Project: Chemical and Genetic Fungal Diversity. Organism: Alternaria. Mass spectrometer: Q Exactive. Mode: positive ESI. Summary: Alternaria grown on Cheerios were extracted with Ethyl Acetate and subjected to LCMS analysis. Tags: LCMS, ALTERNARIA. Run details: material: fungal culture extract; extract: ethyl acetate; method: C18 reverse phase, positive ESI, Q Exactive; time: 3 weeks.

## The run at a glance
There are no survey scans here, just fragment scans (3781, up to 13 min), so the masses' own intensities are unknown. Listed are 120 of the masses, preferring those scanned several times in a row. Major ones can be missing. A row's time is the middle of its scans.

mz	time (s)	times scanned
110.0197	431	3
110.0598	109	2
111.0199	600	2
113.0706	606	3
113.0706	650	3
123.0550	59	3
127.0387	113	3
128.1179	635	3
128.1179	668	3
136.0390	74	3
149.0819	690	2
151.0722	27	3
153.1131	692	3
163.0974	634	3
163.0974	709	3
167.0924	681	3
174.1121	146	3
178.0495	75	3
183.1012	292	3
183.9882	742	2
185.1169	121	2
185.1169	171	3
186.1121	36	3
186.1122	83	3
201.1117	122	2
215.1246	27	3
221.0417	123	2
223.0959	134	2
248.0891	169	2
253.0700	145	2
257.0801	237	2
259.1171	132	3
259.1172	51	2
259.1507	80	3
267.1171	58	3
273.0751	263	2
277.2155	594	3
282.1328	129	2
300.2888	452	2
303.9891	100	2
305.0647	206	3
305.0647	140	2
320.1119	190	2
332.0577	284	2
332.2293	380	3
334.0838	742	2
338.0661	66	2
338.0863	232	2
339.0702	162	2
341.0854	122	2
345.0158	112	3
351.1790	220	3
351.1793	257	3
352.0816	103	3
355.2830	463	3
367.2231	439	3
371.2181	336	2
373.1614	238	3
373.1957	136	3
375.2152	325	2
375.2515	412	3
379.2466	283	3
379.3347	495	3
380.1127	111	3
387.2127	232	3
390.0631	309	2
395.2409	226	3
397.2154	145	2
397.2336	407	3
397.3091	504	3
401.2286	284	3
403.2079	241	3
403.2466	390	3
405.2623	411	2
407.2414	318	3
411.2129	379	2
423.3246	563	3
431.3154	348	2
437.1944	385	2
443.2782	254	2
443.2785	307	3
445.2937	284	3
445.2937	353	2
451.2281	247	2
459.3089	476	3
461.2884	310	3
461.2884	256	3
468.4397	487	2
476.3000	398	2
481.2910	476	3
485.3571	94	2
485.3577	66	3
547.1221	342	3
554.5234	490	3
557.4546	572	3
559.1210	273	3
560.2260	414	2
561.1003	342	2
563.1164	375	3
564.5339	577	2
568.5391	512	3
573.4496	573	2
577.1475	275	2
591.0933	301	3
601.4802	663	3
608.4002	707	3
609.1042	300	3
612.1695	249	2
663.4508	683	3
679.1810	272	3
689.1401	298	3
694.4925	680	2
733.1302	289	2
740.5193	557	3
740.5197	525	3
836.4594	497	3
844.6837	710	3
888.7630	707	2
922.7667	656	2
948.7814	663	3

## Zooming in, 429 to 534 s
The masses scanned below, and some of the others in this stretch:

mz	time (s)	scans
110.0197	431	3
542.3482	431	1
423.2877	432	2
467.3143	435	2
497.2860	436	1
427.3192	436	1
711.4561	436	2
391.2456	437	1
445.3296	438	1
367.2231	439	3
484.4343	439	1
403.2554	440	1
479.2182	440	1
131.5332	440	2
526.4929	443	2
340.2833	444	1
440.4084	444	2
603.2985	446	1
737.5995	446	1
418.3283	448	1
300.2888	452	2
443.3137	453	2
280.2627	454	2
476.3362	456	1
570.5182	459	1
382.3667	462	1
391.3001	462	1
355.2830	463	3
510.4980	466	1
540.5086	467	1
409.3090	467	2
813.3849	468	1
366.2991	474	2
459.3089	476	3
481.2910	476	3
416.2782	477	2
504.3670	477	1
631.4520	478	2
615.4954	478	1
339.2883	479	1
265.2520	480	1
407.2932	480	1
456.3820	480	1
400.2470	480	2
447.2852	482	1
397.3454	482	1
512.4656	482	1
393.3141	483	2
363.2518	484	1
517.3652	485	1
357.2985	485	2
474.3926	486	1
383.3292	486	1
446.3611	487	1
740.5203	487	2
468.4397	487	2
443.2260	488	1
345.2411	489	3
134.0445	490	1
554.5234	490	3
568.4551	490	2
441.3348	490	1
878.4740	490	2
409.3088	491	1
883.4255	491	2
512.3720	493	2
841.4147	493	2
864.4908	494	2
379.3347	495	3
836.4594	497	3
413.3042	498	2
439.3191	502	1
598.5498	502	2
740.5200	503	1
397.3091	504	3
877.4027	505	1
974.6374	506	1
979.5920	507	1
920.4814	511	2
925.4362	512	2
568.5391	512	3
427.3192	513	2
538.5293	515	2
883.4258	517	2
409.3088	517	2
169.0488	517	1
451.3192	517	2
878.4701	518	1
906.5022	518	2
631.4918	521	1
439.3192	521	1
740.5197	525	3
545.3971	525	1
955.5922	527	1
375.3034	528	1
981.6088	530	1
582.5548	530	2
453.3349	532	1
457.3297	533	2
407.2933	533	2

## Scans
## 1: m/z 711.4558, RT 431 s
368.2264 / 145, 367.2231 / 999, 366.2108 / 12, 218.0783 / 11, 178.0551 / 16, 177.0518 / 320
Ion formula probably C44H64NaO6+. Estimated probability 0.72. Class: Prenol lipids.
Peak formulas, by exact mass:
177.0518 C8H10NaO3+
367.2231 C22H32NaO3+

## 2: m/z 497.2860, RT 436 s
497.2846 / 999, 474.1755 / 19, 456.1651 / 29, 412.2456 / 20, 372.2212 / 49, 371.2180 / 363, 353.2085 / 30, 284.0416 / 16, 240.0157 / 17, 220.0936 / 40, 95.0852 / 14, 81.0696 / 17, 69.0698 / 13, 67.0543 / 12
Ion C28H42NaO6+, likely [M+Na]+ of C28H42O6; structure open. Estimated probability 0.72.
Peak formulas, by exact mass:
81.0696 C6H9+
353.2085 C21H30NaO3+
371.2180 C21H32NaO4+
497.2846 precursor

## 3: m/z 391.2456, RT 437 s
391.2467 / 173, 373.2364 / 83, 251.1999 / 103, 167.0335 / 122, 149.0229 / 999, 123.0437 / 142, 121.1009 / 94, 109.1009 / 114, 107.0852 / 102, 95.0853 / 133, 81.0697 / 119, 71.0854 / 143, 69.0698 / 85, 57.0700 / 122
Ion formula probably C23H35O5+. Estimated probability 0.69.
Peak formulas, by exact mass:
57.0700 C4H9+
69.0698 C5H9+
71.0854 C5H11+
81.0697 C6H9+
95.0853 C7H11+
107.0852 C8H11+
109.1009 C8H13+
123.0437 C7H7O2+
149.0229 C8H5O3+
167.0335 C8H7O4+
251.1999 C16H27O2+
373.2364 C23H33O4+ loss of H2O
391.2467 precursor

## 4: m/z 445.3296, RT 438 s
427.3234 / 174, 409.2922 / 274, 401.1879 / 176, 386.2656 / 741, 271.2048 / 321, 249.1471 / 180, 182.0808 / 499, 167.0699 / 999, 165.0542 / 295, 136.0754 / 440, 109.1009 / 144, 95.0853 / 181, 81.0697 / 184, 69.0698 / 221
Ion formula probably C28H45O4+. Estimated probability 0.84.
Chance of each structure:
Hippuristanol, CC1CC2(OC3CC4C5CCC6CC(O)CCC6(C)C5C(O)CC4(C)C3C2(C)O)OC1(C)C as [M+H-H2O]+ (20%)
C=C1C(=CC=C2CCCC3(C)C2CCC3C(C)C2CCC(C(C)(C)O)O2)CC(O)CC1O as [M+H]+ (10%)
CC1CC2(OC3CC4C5CC=C6CC(O)CCC6(C)C5CCC4(C)C3C2(C)O)OC1(C)C as [M+H]+ (3%)
none of these (67%)
Peak formulas, by exact mass:
69.0698 C5H9+
81.0697 C6H9+
95.0853 C7H11+
109.1009 C8H13+
165.0542 C9H9O3+
167.0699 C9H11O3+
249.1471 C15H21O3+
271.2048 C19H27O+

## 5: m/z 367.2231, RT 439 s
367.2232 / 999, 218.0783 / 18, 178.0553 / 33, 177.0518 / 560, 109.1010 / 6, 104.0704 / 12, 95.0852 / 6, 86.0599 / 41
Ion formula probably C22H32NaO3+. Estimated probability 0.81. Class: Prenol lipids.
Chance of each structure for C22H32O3 [M+Na]+:
Tricycloalternarene 4a, COC1CCC(=O)C2=C1OC1(C)CC=C(C(C)CCC=C(C)C)C1C2 (19%)
Tricycloalternarene 4b, COC1CCC2=C(CC3C(C(C)CCC=C(C)C)=CCC3(C)O2)C1=O (16%)
none of these (65%)
Peak formulas, by exact mass:
177.0518 C8H10NaO3+
367.2232 precursor

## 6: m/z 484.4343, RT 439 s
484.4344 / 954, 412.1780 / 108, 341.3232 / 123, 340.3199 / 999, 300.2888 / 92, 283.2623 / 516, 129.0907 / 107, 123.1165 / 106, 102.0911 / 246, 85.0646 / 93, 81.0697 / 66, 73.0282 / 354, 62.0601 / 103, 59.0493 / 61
Ion formula probably C29H58NO4+. Estimated probability 0.88.
Peak formulas, by exact mass:
59.0493 C3H7O+
62.0601 C2H8NO+
73.0282 C3H5O2+
81.0697 C6H9+
85.0646 C5H9O+
102.0911 C5H12NO+
123.1165 C9H15+
129.0907 C7H13O2+
283.2623 C18H35O2+
300.2888 C18H38NO2+
340.3199 C21H42NO2+
484.4344 precursor

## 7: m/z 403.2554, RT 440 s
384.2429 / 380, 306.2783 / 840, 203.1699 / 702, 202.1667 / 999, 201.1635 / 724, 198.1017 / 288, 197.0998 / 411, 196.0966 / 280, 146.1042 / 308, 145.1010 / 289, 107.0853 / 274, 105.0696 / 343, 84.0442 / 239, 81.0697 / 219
Fragments with one fitting formula: 145.1010 C11H13+, 107.0853 C8H11+, 105.0696 C8H9+, 84.0442 C4H6NO+, 81.0697 C6H9+. No confident formula. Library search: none.

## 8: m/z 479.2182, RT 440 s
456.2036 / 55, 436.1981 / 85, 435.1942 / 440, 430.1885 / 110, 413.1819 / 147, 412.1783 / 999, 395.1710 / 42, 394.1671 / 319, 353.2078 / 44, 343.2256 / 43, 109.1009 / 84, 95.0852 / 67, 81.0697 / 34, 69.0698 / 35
Fragments with one fitting formula: 109.1009 C8H13+, 95.0852 C7H11+. No confident formula. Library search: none.

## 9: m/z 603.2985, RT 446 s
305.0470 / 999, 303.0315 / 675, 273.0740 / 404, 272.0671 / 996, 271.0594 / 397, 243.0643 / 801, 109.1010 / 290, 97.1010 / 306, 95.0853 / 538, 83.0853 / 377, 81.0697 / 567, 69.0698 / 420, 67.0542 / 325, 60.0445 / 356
Fragments with one fitting formula: 109.1010 C8H13+, 97.1010 C7H13+, 95.0853 C7H11+, 83.0853 C6H11+, 81.0697 C6H9+, 69.0698 C5H9+, 67.0542 C5H7+, 60.0445 C2H6NO+. No confident formula. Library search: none.

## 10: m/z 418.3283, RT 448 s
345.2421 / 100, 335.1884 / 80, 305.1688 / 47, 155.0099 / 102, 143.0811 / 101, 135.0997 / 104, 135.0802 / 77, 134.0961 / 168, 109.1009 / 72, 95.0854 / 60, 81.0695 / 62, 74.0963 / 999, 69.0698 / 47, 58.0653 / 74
A weak lead: FA 18:1 amide of aminocaproic acid, C24H45NO3, [M+Na]+. Another ion of the same compound would help confirm this. Estimated probability 0.68.
Peak formulas, by exact mass:
58.0653 C3H8N+
69.0698 C5H9+
74.0963 C4H12N+
81.0695 C6H9+
95.0854 C7H11+
109.1009 C8H13+
134.0961 C9H12N+
135.0802 C9H11O+

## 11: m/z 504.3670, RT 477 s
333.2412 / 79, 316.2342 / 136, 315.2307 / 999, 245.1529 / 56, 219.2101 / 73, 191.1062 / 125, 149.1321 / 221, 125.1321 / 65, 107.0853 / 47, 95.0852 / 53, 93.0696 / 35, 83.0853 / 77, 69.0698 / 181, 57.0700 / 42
The ion is C30H50NO5+. Estimated probability 0.96.
Peak formulas, by exact mass:
57.0700 C4H9+
69.0698 C5H9+
83.0853 C6H11+
95.0852 C7H11+
107.0853 C8H11+
125.1321 C9H17+
149.1321 C11H17+
191.1062 C12H15O2+
219.2101 C16H27+
245.1529 C16H21O2+
315.2307 C21H31O2+
333.2412 C21H33O3+

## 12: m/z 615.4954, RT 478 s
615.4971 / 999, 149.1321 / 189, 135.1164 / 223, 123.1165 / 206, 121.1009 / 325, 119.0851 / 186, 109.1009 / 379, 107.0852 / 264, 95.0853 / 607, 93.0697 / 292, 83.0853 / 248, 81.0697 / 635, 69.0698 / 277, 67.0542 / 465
Ion C39H67O5+, likely [M+H]+ of C39H66O5; structure open. Estimated probability 0.96. Class: Glycerolipids.
Peak formulas, by exact mass:
67.0542 C5H7+
69.0698 C5H9+
81.0697 C6H9+
83.0853 C6H11+
93.0697 C7H9+
95.0853 C7H11+
107.0852 C8H11+
109.1009 C8H13+
119.0851 C9H11+
123.1165 C9H15+
135.1164 C10H15+
149.1321 C11H17+
615.4971 precursor

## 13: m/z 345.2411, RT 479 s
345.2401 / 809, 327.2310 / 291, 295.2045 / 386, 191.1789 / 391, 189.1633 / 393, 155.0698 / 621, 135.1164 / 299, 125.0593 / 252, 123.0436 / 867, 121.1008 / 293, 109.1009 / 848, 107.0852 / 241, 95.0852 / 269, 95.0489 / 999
The ion is C22H33O3+. Estimated probability 1.00. Class: Prenol lipids.
Peak formulas, by exact mass:
95.0489 C6H7O+
95.0852 C7H11+
107.0852 C8H11+
109.1009 C8H13+
123.0436 C7H7O2+
125.0593 C7H9O2+
135.1164 C10H15+
155.0698 C8H11O3+
189.1633 C14H21+
191.1789 C14H23+
295.2045 C21H27O+
327.2310 C22H31O2+ loss of H2O
345.2401 precursor

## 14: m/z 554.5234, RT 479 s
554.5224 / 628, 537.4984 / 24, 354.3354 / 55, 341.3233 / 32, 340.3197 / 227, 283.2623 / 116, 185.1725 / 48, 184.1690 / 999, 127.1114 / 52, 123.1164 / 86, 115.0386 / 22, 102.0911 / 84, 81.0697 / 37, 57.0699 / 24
Ion formula probably C33H68N3O3+. Another ion of the same compound would help confirm this. Estimated probability 0.64.
Peak formulas, by exact mass:
102.0911 C5H12NO+
123.1164 C9H15+
127.1114 C8H15O+
184.1690 C11H22NO+
283.2623 C18H35O2+
340.3197 C21H42NO2+
354.3354 C22H44NO2+
554.5224 precursor

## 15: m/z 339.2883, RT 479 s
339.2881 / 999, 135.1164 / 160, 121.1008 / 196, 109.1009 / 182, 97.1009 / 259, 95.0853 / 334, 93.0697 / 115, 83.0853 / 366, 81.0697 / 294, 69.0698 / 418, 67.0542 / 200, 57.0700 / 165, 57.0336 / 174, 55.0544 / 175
The ion is C21H39O3+. Estimated probability 1.00. Class: Glycerolipids.
Peak formulas, by exact mass:
55.0544 C4H7+
57.0336 C3H5O+
57.0700 C4H9+
67.0542 C5H7+
69.0698 C5H9+
81.0697 C6H9+
83.0853 C6H11+
93.0697 C7H9+
95.0853 C7H11+
97.1009 C7H13+
109.1009 C8H13+
135.1164 C10H15+
339.2881 precursor

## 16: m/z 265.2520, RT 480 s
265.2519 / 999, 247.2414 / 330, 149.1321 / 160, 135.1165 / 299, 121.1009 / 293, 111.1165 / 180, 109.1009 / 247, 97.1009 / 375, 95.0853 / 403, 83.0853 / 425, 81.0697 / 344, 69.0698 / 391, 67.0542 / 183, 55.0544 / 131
The ion is C18H33O+. Estimated probability 1.00. Class: Fatty Acyls.
Peak formulas, by exact mass:
55.0544 C4H7+
67.0542 C5H7+
69.0698 C5H9+
81.0697 C6H9+
83.0853 C6H11+
95.0853 C7H11+
97.1009 C7H13+
109.1009 C8H13+
111.1165 C8H15+
135.1165 C10H15+
149.1321 C11H17+
247.2414 C18H31+ loss of H2O
265.2519 precursor

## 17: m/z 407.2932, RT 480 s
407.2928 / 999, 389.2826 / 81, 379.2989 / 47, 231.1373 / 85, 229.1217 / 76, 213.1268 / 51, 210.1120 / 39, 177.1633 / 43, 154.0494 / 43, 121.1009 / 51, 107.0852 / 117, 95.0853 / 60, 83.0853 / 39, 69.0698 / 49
Ion formula probably C28H39O2+. Estimated probability 0.78.
Peak formulas, by exact mass:
69.0698 C5H9+
83.0853 C6H11+
95.0853 C7H11+
107.0852 C8H11+
177.1633 C13H21+
213.1268 C15H17O+
229.1217 C15H17O2+
231.1373 C15H19O2+
379.2989 C27H39O+ loss of CO
389.2826 C28H37O+ loss of H2O
407.2928 precursor

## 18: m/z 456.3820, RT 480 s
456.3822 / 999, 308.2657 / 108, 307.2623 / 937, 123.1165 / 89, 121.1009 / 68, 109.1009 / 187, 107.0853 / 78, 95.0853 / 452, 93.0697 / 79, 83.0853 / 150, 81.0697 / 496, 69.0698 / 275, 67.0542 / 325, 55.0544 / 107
Ion formula probably C30H50NO2+. Estimated probability 0.78.
Peak formulas, by exact mass:
55.0544 C4H7+
67.0542 C5H7+
69.0698 C5H9+
81.0697 C6H9+
83.0853 C6H11+
93.0697 C7H9+
95.0853 C7H11+
107.0853 C8H11+
109.1009 C8H13+
123.1165 C9H15+
307.2623 C20H35O2+
456.3822 precursor

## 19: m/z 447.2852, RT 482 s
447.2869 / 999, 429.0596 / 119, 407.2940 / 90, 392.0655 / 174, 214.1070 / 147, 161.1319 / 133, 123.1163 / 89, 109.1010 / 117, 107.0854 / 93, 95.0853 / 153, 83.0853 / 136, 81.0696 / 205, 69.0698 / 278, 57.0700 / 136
Ion formula probably C28H40NaO3+. Another ion of the same compound would help confirm this. Estimated probability 0.88.
Peak formulas, by exact mass:
57.0700 C4H9+
69.0698 C5H9+
81.0696 C6H9+
83.0853 C6H11+
95.0853 C7H11+
107.0854 C8H11+
109.1010 C8H13+
123.1163 C9H15+
161.1319 C12H17+
407.2940 C28H39O2+ loss of HNaO
447.2869 precursor

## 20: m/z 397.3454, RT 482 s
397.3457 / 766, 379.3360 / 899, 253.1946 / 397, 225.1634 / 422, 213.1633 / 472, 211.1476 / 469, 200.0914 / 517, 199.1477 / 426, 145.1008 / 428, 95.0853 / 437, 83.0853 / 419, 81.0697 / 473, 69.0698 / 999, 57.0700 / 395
The ion is C28H45O+. Estimated probability 1.00. Class: Steroids and steroid derivatives.
Peak formulas, by exact mass:
57.0700 C4H9+
69.0698 C5H9+
81.0697 C6H9+
83.0853 C6H11+
95.0853 C7H11+
145.1008 C11H13+
199.1477 C15H19+
211.1476 C16H19+
213.1633 C16H21+
225.1634 C17H21+
253.1946 C19H25+
379.3360 C28H43+ loss of H2O
397.3457 precursor

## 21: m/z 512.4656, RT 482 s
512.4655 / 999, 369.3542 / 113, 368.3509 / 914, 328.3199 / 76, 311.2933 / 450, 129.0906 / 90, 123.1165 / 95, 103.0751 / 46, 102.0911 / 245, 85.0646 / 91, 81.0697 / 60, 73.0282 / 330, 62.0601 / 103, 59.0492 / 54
The ion is C31H62NO4+. Estimated probability 0.97. Class: Fatty Acyls.
Peak formulas, by exact mass:
59.0492 C3H7O+
62.0601 C2H8NO+
73.0282 C3H5O2+
81.0697 C6H9+
85.0646 C5H9O+
102.0911 C5H12NO+
103.0751 C5H11O2+
123.1165 C9H15+
129.0906 C7H13O2+
311.2933 C20H39O2+
328.3199 C20H42NO2+
368.3509 C23H46NO2+
512.4655 precursor

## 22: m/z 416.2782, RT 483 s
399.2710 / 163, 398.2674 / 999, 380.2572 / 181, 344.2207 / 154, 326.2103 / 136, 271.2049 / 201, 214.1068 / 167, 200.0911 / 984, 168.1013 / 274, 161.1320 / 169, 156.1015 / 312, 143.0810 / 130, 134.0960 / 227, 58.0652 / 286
Level 3: related to the [M+H]+ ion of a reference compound, CCC(C)c1c(O)c(C(=O)C2C3C(C)CC(C)CC3C=CC2C2(C)OC2C)c(O)n1C, with -CH2 (-14.0157 Da). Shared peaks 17, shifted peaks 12. Formula C25H37NO4, [M+H]+. The formula is firmer than the structure.
Peak formulas, by exact mass:
156.1015 C8H14NO2+
161.1320 C12H17+
168.1013 C9H14NO2+
200.0911 C9H14NO4+
214.1068 C10H16NO4+
326.2103 C21H28NO2+ loss of C4H10O2
344.2207 C21H30NO3+ loss of C4H8O
380.2572 C25H34NO2+ loss of 2 H2O
398.2674 C25H36NO3+ loss of H2O

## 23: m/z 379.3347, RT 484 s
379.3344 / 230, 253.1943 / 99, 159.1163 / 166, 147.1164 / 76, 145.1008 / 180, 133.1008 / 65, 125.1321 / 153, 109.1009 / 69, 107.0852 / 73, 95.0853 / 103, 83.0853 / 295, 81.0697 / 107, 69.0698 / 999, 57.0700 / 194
The ion is C28H43+. Estimated probability 1.00. Class: Steroids and steroid derivatives.
Chance of each structure:
Ergosterol, CC(C)C(C)C=CC(C)C1CCC2C3=CC=C4CC(O)CCC4(C)C3CCC21C as [M+H-H2O]+ (26%)
CC(C)C(C)C=CC(C)C1CCC2C3C(O)C=C4CC(O)CCC4(C)C3CCC12C as [M+H-2H2O]+ (8%)
CC1=C(C=CC2=CCCC3(C)C2CCC3C(C)C=CC(C)C(C)C)CC(O)CC1 as [M+H-H2O]+ (4%)
ergosta-7,22-diene-3beta,6beta-diol, CC(C)C(C)C=CC(C)C1CCC2C3=CC(O)C4CC(O)CCC4(C)C3CCC21C as [M+H-2H2O]+ (3%)
none of these (59%)
Peak formulas, by exact mass:
57.0700 C4H9+
69.0698 C5H9+
81.0697 C6H9+
83.0853 C6H11+
95.0853 C7H11+
107.0852 C8H11+
109.1009 C8H13+
125.1321 C9H17+
133.1008 C10H13+
145.1008 C11H13+
147.1164 C11H15+
159.1163 C12H15+
253.1943 C19H25+
379.3344 precursor

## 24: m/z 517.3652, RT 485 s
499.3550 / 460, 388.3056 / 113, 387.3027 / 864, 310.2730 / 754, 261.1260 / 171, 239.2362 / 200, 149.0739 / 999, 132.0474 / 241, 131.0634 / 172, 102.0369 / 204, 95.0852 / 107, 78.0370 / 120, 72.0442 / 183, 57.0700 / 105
Ion C27H53N2O5S+, likely [M+H]+ of C27H52N2O5S; structure open. Estimated probability 0.98. Class: Fatty Acyls.
Chance of each structure for C27H52N2O5S [M+H]+:
CCCCCCCCCCCCCCCC(=O)SCCNC(=O)CCNC(=O)C(O)C(C)(C)CO (in silico) (14%)
CC(C)CCCCCCCCCCCCC(=O)SCCNC(=O)CCNC(=O)C(O)C(C)(C)CO (in silico) (3%)
none of these (83%)
Peak formulas, by exact mass:
57.0700 C4H9+
72.0442 C3H6NO+
78.0370 C2H8NS+
95.0852 C7H11+
102.0369 C4H8NS+
131.0634 C5H11N2S+
132.0474 C5H10NOS+
149.0739 C5H13N2OS+
239.2362 C16H31O+
310.2730 C19H36NO2+
387.3027 C21H43N2O2S+
499.3550 C27H51N2O4S+ loss of H2O

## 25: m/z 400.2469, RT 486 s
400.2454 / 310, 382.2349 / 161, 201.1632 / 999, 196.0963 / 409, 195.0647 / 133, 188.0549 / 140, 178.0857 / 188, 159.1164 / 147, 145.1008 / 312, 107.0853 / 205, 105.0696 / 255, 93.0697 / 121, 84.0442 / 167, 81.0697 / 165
Tentative: Altersetin (C24H33NO4, [M+H]+), CC=CC=CC1C=CC2CC(C)CCC2C1(C)C(O)=C1C(=O)C(C(C)O)N=C1O, or a close isomer. The spectrum does not separate it from CC=CC=CC1C=CC2CC(C)CCC2C1(C)C(=O)c1c(O)[nH]c(C(C)O)c1O. (Organoheterocyclic compounds / Pyrrolines).
Peak formulas, by exact mass:
81.0697 C6H9+
84.0442 C4H6NO+
93.0697 C7H9+
105.0696 C8H9+
107.0853 C8H11+
145.1008 C11H13+
159.1164 C12H15+
178.0857 C10H12NO2+
196.0963 C10H14NO3+
201.1632 C15H21+
400.2454 precursor

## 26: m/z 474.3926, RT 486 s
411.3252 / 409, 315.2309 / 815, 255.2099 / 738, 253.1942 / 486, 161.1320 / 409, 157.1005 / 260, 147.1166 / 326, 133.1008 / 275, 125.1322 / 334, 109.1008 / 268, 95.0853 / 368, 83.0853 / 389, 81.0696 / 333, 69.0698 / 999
Ion C30H52NO3+, likely [M+NH4]+ of C30H48O3; structure open. Estimated probability 0.84.
Peak formulas, by exact mass:
69.0698 C5H9+
81.0696 C6H9+
83.0853 C6H11+
95.0853 C7H11+
109.1008 C8H13+
125.1322 C9H17+
133.1008 C10H13+
147.1166 C11H15+
157.1005 C12H13+
161.1320 C12H17+
253.1942 C19H25+
255.2099 C19H27+
315.2309 C21H31O2+
411.3252 C28H43O2+

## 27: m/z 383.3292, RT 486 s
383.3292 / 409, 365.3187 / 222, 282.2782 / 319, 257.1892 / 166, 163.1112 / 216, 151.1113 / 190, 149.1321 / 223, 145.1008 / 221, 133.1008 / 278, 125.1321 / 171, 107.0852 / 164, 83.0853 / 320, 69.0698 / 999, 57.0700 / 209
The ion is C27H43O+. Estimated probability 1.00.
Peak formulas, by exact mass:
57.0700 C4H9+
69.0698 C5H9+
83.0853 C6H11+
107.0852 C8H11+
125.1321 C9H17+
133.1008 C10H13+
145.1008 C11H13+
149.1321 C11H17+
151.1113 C10H15O+
163.1112 C11H15O+
257.1892 C18H25O+
365.3187 C27H41+ loss of H2O
383.3292 precursor

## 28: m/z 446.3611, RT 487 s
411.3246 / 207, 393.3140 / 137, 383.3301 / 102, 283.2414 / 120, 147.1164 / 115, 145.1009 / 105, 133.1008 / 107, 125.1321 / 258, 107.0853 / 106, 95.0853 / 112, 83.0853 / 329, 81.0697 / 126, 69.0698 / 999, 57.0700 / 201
Ion C28H48NO3+, likely [M+NH4]+ of C28H44O3; structure open. Estimated probability 0.98.
Peak formulas, by exact mass:
57.0700 C4H9+
69.0698 C5H9+
81.0697 C6H9+
83.0853 C6H11+
95.0853 C7H11+
107.0853 C8H11+
125.1321 C9H17+
133.1008 C10H13+
145.1009 C11H13+
147.1164 C11H15+
283.2414 C21H31+
383.3301 C27H43O+ loss of CH5NO2
393.3140 C28H41O+ loss of 2 H2O + NH3
411.3246 C28H43O2+ loss of H2O + NH3

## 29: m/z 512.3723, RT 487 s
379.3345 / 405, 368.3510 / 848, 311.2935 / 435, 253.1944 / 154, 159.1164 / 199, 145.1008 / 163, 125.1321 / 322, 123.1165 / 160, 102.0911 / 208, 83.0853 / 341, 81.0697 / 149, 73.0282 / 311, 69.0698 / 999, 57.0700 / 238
Ion formula probably C32H50NO4+. Estimated probability 0.60.
Peak formulas, by exact mass:
57.0700 C4H9+
69.0698 C5H9+
73.0282 C3H5O2+
81.0697 C6H9+
83.0853 C6H11+
102.0911 C5H12NO+
123.1165 C9H15+
125.1321 C9H17+
145.1008 C11H13+
159.1164 C12H15+
253.1944 C19H25+
311.2935 C20H39O2+
379.3345 C28H43+

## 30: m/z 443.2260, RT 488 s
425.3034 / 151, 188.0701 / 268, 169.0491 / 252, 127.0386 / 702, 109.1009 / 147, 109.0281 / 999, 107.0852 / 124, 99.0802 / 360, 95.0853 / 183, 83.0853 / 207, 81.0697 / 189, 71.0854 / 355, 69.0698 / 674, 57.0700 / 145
The ion is C22H35O9+. Estimated probability 0.93.
Peak formulas, by exact mass:
57.0700 C4H9+
69.0698 C5H9+
71.0854 C5H11+
81.0697 C6H9+
83.0853 C6H11+
95.0853 C7H11+
99.0802 C6H11O+
107.0852 C8H11+
109.0281 C6H5O2+
109.1009 C8H13+
127.0386 C6H7O3+
169.0491 C8H9O4+

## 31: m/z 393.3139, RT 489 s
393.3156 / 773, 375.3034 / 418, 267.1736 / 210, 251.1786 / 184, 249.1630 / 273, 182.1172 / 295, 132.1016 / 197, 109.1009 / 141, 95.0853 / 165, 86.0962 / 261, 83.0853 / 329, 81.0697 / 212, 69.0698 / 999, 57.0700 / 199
Level 4: C28H41O+.
Peak formulas, by exact mass:
57.0700 C4H9+
69.0698 C5H9+
81.0697 C6H9+
83.0853 C6H11+
95.0853 C7H11+
109.1009 C8H13+
249.1630 C19H21+
251.1786 C19H23+
267.1736 C19H23O+
375.3034 C28H39+ loss of H2O
393.3156 precursor

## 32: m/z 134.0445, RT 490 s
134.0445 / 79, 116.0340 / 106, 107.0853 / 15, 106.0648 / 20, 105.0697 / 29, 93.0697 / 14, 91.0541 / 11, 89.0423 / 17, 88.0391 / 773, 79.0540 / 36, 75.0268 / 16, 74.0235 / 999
Aspartic acid, NC(CC(=O)O)C(=O)O; C4H7NO4, [M+H]+. No standard was run. Estimated probability 0.97. Class: Carboxylic acids and derivatives.
Chance of each structure for C4H7NO4 [M+H]+:
Aspartic acid, NC(CC(=O)O)C(=O)O (97%)
none of these (3%)
Peak formulas, by exact mass:
74.0235 C2H4NO2+ loss of C2H4O2
88.0391 C3H6NO2+ loss of CH2O2
116.0340 C4H6NO3+ loss of H2O
134.0445 precursor

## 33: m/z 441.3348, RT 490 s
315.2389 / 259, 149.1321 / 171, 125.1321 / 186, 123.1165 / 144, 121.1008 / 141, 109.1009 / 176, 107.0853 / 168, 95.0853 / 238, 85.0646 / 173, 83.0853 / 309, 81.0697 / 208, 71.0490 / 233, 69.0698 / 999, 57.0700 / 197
The ion is C29H45O3+. Estimated probability 1.00. Class: Steroids and steroid derivatives.
Peak formulas, by exact mass:
57.0700 C4H9+
69.0698 C5H9+
71.0490 C4H7O+
81.0697 C6H9+
83.0853 C6H11+
85.0646 C5H9O+
95.0853 C7H11+
107.0853 C8H11+
109.1009 C8H13+
123.1165 C9H15+
125.1321 C9H17+
149.1321 C11H17+

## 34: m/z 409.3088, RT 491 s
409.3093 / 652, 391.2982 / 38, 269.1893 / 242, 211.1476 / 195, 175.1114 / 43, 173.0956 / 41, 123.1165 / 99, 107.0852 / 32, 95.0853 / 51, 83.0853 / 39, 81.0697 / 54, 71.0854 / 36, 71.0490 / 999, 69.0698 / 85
The ion is C28H41O2+. Estimated probability 0.96. Class: Steroids and steroid derivatives.
Peak formulas, by exact mass:
69.0698 C5H9+
71.0490 C4H7O+
81.0697 C6H9+
95.0853 C7H11+
123.1165 C9H15+
173.0956 C12H13O+
175.1114 C12H15O+
211.1476 C16H19+
269.1893 C19H25O+
409.3093 precursor

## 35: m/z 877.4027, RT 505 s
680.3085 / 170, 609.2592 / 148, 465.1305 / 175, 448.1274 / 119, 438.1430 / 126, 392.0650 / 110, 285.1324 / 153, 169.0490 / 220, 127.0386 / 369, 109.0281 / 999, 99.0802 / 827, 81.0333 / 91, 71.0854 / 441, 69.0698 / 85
Fragments with one fitting formula: 169.0490 C8H9O4+, 127.0386 C6H7O3+, 109.0281 C6H5O2+, 99.0802 C6H11O+, 81.0333 C5H5O+, 71.0854 C5H11+, 69.0698 C5H9+. No confident formula. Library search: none.

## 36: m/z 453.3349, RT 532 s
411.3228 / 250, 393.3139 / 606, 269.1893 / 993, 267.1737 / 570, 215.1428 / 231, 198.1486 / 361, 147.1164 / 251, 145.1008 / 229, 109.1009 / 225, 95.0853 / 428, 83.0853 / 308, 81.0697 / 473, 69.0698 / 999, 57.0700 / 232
Ion C30H45O3+, likely [M+H]+ of C30H44O3; structure open. Estimated probability 0.82. Class: Steroids and steroid derivatives.
Peak formulas, by exact mass:
57.0700 C4H9+
69.0698 C5H9+
81.0697 C6H9+
83.0853 C6H11+
95.0853 C7H11+
109.1009 C8H13+
145.1008 C11H13+
147.1164 C11H15+
215.1428 C15H19O+
267.1737 C19H23O+
269.1893 C19H25O+
393.3139 C28H41O+ loss of C2H4O2

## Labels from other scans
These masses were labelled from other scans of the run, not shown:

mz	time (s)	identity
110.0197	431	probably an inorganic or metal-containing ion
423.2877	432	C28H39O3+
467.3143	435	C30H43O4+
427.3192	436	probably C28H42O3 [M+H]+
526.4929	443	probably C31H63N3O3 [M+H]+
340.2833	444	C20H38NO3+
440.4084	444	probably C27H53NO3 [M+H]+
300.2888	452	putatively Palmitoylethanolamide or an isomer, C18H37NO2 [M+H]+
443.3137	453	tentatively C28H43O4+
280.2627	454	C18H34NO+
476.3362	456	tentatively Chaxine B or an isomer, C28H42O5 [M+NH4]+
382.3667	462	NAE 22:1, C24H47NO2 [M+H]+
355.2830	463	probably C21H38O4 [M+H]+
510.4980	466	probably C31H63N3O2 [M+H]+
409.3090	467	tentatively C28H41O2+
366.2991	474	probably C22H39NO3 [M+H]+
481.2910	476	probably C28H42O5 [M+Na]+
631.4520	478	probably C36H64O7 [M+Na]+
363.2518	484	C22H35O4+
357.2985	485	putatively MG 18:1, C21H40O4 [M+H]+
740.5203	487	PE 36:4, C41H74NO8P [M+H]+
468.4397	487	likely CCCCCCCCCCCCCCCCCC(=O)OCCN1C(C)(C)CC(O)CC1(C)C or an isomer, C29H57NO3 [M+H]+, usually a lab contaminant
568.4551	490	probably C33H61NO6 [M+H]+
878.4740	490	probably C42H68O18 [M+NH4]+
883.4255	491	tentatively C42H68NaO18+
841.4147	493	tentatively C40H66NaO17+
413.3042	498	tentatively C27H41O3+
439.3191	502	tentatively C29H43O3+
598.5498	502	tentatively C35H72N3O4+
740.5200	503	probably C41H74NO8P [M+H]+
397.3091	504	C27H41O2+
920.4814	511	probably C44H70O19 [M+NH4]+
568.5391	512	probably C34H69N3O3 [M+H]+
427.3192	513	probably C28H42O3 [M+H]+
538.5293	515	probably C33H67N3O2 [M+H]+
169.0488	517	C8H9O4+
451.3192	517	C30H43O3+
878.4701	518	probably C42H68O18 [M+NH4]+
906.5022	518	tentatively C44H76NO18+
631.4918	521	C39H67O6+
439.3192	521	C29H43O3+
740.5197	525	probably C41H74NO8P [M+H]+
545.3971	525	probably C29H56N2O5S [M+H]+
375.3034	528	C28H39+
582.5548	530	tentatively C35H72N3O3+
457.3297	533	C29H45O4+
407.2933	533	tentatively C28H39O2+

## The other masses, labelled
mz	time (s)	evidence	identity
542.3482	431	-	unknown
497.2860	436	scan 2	probably C28H42O6 [M+Na]+
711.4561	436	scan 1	tentatively C44H64NaO6+
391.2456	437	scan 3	tentatively C23H35O5+
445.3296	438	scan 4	tentatively C28H45O4+
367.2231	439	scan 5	tentatively C22H32NaO3+
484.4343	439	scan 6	tentatively C29H58NO4+
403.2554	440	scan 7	unknown
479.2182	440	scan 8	unknown
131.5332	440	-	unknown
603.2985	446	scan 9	unknown
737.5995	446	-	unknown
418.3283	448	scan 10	tentatively FA 18:1 amide of aminocaproic acid, C24H45NO3 [M+Na]+, usually a lab contaminant
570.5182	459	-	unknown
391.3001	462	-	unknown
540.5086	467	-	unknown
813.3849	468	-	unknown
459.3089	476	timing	probably [M+H]+ of the molecule that gives 481.2910 (C28H42O5)
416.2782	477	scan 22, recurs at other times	probably C25H37NO4 [M+H]+ (perhaps background, or a peak's tail)
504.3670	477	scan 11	C30H50NO5+
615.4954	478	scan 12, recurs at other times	probably C39H66O5 [M+H]+ (perhaps background, or a peak's tail)
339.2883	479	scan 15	C21H39O3+
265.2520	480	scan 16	C18H33O+
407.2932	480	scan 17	tentatively C28H39O2+
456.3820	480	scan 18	tentatively C30H50NO2+
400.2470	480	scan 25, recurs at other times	tentatively Altersetin or an isomer, C24H33NO4 [M+H]+ (perhaps background, or a peak's tail)
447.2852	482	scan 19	tentatively C28H40NaO3+
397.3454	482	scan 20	C28H45O+
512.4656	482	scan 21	C31H62NO4+
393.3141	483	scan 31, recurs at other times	C28H41O+ (perhaps background, or a peak's tail)
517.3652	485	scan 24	probably C27H52N2O5S [M+H]+
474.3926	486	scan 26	probably C30H48O3 [M+NH4]+
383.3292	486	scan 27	C27H43O+
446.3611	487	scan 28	probably C28H44O3 [M+NH4]+
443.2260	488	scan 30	C22H35O9+
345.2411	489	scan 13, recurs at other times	C22H33O3+ (perhaps background, or a peak's tail)
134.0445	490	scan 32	Aspartic acid, C4H7NO4 [M+H]+
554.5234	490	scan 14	tentatively C33H68N3O3+
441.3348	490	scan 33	C29H45O3+
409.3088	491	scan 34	C28H41O2+
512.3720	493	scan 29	tentatively C32H50NO4+
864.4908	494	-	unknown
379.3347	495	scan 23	C28H43+
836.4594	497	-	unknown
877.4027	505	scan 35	unknown
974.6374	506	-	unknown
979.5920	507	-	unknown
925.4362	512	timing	probably [M+Na]+ of the molecule that gives 920.4814 (C44H70O19)
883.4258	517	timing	probably [M+Na]+ of the molecule that gives 878.4701 (C42H68O18)
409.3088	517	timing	probably [M+H-H2O]+ of the molecule that gives 427.3192 (C28H42O3)
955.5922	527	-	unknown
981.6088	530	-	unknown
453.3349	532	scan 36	probably C30H44O3 [M+H]+

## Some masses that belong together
- At 476 s, 2 masses probably come from one molecule, C28H42O5: 481.2910 [M+Na]+ and 459.3089 [M+H]+.
- At 511 s, 2 masses probably come from one molecule, C44H70O19: 920.4814 [M+NH4]+ and 925.4362 [M+Na]+.
- At 513 s, 2 masses probably come from one molecule, C28H42O3: 427.3192 [M+H]+ and 409.3088 [M+H-H2O]+.
- At 518 s, 2 masses probably come from one molecule, C42H68O18: 878.4701 [M+NH4]+ and 883.4258 [M+Na]+.